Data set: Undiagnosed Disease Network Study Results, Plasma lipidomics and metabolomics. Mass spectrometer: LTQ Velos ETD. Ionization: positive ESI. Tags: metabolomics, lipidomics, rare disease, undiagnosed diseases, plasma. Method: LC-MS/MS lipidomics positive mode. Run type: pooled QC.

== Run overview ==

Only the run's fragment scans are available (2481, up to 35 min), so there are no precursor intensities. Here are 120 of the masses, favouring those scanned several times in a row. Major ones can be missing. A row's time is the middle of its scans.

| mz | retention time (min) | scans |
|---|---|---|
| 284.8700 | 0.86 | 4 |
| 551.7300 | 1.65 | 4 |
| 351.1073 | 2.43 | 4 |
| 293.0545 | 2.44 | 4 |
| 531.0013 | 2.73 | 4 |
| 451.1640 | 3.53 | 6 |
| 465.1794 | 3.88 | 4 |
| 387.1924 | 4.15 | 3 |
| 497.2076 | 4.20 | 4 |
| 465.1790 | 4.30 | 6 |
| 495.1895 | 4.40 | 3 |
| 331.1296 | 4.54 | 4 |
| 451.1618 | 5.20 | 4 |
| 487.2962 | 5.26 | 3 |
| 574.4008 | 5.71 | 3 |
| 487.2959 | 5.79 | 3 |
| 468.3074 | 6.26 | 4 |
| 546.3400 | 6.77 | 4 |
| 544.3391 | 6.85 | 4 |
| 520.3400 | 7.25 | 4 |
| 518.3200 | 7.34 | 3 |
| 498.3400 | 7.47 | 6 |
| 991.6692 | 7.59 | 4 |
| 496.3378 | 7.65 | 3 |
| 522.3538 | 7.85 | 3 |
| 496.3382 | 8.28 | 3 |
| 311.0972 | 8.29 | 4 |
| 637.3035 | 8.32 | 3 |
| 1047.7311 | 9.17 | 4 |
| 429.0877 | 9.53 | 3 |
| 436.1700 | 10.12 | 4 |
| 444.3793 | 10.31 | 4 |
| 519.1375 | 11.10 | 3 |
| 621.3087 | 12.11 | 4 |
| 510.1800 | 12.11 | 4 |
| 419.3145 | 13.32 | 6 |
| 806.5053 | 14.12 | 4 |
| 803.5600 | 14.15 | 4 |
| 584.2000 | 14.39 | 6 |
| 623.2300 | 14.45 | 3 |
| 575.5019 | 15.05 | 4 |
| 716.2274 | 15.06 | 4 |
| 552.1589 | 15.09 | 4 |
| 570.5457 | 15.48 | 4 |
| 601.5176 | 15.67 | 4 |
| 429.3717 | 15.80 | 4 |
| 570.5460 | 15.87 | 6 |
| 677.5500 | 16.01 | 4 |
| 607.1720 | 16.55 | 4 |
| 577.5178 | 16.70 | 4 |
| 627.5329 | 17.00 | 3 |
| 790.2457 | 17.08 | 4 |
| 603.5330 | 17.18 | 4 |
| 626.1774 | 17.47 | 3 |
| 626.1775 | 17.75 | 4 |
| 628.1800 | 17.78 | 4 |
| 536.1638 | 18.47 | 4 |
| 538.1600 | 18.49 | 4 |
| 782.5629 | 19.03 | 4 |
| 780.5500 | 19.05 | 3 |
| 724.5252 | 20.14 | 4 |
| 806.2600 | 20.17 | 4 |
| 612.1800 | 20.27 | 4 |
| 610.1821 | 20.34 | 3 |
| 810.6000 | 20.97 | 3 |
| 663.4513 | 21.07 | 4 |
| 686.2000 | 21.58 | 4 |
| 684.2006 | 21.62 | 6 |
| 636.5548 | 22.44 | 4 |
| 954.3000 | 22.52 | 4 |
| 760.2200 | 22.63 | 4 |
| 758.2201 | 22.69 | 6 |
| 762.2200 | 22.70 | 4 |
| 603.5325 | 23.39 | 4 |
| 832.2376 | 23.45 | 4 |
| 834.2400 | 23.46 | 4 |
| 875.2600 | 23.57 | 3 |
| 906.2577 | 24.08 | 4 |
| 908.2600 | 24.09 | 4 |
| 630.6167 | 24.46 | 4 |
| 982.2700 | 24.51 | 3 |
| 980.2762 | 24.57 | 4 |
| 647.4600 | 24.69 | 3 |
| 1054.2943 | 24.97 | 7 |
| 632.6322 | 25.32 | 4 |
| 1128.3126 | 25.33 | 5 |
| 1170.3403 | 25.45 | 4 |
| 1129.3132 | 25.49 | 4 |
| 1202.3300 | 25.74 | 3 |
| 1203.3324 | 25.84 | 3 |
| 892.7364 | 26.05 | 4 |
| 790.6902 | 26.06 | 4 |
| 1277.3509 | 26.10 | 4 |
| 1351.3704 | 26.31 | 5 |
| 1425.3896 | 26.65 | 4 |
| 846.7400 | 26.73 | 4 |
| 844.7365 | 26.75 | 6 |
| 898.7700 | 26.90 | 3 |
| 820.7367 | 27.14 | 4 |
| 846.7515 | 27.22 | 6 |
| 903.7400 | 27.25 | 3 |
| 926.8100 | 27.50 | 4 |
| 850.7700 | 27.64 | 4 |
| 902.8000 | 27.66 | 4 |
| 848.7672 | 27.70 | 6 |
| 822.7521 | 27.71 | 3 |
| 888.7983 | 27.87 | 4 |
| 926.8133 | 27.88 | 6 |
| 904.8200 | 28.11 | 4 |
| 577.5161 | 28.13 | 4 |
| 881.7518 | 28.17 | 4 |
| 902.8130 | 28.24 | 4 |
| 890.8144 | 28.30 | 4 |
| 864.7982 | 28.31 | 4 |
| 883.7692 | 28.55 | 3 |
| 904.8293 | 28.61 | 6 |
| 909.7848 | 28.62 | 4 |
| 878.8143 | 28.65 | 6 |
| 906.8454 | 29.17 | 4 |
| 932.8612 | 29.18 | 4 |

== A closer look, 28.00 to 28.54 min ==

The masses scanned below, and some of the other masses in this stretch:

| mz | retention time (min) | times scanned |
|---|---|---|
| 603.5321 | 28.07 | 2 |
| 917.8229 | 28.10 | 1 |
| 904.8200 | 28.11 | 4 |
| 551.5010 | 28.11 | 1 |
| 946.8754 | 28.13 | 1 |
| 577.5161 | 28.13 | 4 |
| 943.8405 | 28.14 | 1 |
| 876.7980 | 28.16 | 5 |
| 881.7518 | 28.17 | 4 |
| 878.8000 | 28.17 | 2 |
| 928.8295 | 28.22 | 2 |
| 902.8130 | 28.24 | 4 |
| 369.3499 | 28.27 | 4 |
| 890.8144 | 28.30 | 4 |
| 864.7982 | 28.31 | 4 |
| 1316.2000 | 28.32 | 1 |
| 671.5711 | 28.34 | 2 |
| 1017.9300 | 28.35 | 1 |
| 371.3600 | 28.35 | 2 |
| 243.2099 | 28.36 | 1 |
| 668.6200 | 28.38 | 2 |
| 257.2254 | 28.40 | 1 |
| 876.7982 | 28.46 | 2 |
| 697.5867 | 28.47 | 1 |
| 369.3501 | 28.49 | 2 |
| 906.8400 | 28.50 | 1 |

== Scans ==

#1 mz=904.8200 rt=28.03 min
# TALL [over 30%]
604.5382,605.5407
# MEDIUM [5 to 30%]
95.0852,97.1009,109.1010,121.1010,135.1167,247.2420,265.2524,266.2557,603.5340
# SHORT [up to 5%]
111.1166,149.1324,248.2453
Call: Ion formula C57H108NO6+; adduct and structure open. The selected precursor is its M+2 isotope peak.

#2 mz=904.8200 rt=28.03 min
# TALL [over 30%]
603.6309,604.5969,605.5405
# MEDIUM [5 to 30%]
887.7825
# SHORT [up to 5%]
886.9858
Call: Tentative composition C57H108NO6+. The selected precursor is its M+2 isotope peak.

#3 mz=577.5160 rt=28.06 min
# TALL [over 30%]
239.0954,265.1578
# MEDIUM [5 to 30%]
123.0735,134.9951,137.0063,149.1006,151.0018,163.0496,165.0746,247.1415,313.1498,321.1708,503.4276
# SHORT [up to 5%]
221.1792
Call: Ion formula C37H69O4+; adduct and structure open. This scan alone may not settle the call.

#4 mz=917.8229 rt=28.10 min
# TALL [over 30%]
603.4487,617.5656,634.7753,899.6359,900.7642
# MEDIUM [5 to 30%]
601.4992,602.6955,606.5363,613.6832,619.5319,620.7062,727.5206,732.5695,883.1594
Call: Tentative composition C57H109N2O6+. This ion alone may not settle the call. Much of the strong signal is not assigned to this ion.

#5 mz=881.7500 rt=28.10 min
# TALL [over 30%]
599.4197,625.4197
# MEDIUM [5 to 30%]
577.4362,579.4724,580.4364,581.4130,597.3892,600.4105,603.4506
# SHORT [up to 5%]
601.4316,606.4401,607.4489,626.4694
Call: Tentative composition C55H102NaO6+. This scan alone may not settle the call. Much of the strong signal is not assigned to this ion.

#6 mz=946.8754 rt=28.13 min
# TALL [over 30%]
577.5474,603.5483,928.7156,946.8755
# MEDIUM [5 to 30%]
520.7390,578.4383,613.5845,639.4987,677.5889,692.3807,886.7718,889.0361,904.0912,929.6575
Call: Tentative composition C60H116NO6+.

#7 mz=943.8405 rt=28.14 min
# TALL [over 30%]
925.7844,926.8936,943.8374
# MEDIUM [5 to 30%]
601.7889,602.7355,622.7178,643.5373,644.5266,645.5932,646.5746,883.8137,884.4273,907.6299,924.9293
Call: Tentative composition C59H111N2O6+. This ion alone may not settle the call.

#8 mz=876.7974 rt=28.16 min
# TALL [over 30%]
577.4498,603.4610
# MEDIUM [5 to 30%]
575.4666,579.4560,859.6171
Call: Ion formula C55H106NO6+; adduct and structure open. This scan alone may not settle the call. Much of the strong signal is not assigned to this ion.

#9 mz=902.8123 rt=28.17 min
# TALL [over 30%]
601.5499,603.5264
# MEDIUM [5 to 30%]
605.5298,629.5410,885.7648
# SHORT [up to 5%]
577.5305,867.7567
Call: Tentative composition C57H108NO6+. This scan alone may not settle the call.

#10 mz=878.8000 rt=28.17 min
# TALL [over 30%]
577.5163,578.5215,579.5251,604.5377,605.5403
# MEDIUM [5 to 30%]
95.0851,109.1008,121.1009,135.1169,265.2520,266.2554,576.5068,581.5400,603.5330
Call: By mass alone: 135.1169 C10H15+, 121.1009 C9H13+, 109.1008 C8H13+, 95.0851 C7H11+.

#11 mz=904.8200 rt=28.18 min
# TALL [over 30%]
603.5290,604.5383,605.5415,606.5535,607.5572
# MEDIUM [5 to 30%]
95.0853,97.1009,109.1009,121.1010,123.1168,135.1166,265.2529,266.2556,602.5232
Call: Ion formula C57H108NO6+; adduct and structure open. The selected precursor is its M+2 isotope peak.

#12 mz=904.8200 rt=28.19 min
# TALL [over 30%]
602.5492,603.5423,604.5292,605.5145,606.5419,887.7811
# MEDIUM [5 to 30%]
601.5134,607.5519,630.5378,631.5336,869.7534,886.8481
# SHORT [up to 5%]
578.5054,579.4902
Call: Tentative composition C57H108NO6+. Likely class: Glycerolipids. The selected precursor is its M+2 isotope peak.

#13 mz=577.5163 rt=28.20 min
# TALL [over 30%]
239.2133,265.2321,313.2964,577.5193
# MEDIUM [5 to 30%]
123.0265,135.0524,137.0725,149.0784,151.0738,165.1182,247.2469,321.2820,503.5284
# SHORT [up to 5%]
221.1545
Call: Ion formula C37H69O4+; adduct and structure open. This scan alone may not settle the call. Much of the strong signal is not assigned to this ion.

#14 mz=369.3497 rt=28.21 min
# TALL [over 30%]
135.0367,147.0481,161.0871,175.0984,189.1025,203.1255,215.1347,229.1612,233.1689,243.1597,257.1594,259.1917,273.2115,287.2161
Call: Ion formula C27H45+; adduct and structure open. This scan alone may not settle the call. Much of the strong signal is not assigned to this ion.

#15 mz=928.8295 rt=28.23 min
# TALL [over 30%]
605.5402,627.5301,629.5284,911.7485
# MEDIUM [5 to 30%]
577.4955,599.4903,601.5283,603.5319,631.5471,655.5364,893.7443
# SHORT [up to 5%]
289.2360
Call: Tentative composition C59H110NO6+. This scan alone may not settle the call. Much of the strong signal is not assigned to this ion.

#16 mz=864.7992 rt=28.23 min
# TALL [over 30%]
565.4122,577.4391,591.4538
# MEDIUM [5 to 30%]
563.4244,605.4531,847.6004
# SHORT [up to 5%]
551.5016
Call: Tentative composition C54H106NO6+. Much of the strong signal is not assigned to this ion.

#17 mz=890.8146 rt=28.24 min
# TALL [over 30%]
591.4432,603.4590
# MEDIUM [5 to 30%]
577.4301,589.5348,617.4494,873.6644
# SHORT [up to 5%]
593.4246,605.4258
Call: Tentative composition C56H108NO6+. This scan alone may not settle the call. Much of the strong signal is not assigned to this ion.

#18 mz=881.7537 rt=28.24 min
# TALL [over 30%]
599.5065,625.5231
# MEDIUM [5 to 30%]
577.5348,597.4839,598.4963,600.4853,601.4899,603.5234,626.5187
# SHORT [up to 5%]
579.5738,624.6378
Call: Ion formula C55H102NaO6+; adduct and structure open. This scan alone may not settle the call.

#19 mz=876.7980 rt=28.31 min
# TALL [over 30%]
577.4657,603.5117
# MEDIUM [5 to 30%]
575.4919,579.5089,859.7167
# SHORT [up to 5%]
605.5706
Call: Tentative composition C55H106NO6+. This scan alone may not settle the call.

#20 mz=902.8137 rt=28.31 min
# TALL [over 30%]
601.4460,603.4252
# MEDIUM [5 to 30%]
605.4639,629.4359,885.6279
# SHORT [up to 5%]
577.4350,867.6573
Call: Tentative composition C57H108NO6+. Much of the strong signal is not assigned to this ion.

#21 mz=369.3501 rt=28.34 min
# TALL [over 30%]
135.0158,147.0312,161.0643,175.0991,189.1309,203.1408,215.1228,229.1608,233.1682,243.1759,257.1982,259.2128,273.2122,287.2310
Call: Ion formula C27H45+; adduct and structure open. This scan alone may not settle the call. Much of the strong signal is not assigned to this ion.

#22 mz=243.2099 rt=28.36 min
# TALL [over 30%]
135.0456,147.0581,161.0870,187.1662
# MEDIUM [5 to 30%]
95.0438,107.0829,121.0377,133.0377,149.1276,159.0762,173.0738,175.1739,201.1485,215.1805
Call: Ion formula C18H27+; adduct and structure open. This scan alone may not settle the call. Much of the strong signal is not assigned to this ion.

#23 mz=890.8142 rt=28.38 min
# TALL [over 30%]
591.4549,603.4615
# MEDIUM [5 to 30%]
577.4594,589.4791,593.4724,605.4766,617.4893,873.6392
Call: Tentative composition C56H108NO6+. This scan alone may not settle the call. Much of the strong signal is not assigned to this ion.

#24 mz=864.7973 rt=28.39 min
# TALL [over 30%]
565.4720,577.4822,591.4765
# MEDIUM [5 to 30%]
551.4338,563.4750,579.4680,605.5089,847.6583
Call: Ion formula C54H106NO6+; adduct and structure open. This scan alone may not settle the call. Much of the strong signal is not assigned to this ion.

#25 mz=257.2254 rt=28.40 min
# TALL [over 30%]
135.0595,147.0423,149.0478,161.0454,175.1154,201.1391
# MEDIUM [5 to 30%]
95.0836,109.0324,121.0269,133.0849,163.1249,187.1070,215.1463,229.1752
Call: Ion formula C19H29+; adduct and structure open. This scan alone may not settle the call. Much of the strong signal is not assigned to this ion.

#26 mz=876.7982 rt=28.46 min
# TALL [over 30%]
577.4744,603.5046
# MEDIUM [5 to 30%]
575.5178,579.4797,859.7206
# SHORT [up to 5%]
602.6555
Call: Ion formula C55H106NO6+; adduct and structure open. This scan alone may not settle the call.

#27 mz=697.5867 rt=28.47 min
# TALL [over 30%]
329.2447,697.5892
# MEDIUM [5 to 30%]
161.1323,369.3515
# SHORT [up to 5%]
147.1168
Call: Ion C47H78NaO2+, likely [M+Na]+ of C47H78O2; structure open.
Assigned peaks: 147.1168 C11H15+; 161.1323 C12H17+; 329.2447 C20H34NaO2+; 369.3515 C27H45+; 697.5892 C47H78NaO2+ (precursor)

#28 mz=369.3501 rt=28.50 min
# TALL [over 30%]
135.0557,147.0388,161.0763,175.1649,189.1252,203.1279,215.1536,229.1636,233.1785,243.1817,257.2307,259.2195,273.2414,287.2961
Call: Ion formula C27H45+; adduct and structure open. This scan alone may not settle the call. Much of the strong signal is not assigned to this ion.

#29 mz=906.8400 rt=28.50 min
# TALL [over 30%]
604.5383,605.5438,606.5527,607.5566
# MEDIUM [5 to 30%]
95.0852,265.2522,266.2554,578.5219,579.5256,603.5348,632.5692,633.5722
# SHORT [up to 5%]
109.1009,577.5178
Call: Tentative composition C57H110NO6+. The selected precursor is its M+2 isotope peak.

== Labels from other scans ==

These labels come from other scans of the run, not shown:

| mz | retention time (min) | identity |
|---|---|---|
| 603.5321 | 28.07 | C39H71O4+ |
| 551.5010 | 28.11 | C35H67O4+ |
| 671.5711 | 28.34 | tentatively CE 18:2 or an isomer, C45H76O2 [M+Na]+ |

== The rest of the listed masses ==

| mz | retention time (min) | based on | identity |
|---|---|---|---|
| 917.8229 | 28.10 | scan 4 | tentatively C57H109N2O6+ (the spectrum may be mixed) |
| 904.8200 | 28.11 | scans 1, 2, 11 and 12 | perhaps an isotope peak of C57H108NO6+ |
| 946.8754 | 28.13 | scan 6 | tentatively C60H116NO6+ |
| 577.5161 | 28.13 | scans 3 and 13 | probably C37H69O4+ |
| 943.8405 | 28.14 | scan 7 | tentatively C59H111N2O6+ |
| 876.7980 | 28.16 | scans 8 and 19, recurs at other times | probably C55H106NO6+ (the spectrum may be mixed) (perhaps background, or a peak's tail) |
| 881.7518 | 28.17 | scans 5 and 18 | tentatively C55H102NaO6+ (the spectrum may be mixed) |
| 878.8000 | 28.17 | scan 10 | unknown |
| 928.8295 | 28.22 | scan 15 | tentatively C59H110NO6+ (the spectrum may be mixed) |
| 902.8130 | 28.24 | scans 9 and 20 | tentatively C57H108NO6+ |
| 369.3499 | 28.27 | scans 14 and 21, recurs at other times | probably C27H45+ (the spectrum may be mixed) (perhaps background, or a peak's tail) |
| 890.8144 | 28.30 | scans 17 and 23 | tentatively C56H108NO6+ (the spectrum may be mixed) |
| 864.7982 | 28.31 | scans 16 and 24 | tentatively C54H106NO6+ (the spectrum may be mixed) |
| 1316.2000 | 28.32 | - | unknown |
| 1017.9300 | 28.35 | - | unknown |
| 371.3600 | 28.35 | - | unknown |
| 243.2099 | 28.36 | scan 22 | probably C18H27+ (the spectrum may be mixed) |
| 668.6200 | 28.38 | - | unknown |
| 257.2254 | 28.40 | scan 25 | probably C19H29+ (the spectrum may be mixed) |
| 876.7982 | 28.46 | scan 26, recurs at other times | probably C55H106NO6+ (perhaps background, or a peak's tail) |
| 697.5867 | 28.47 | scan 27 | probably C47H78O2 [M+Na]+ |
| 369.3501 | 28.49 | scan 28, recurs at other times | probably C27H45+ (the spectrum may be mixed) (perhaps background, or a peak's tail) |
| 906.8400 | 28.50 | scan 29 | perhaps an isotope peak of C57H110NO6+ |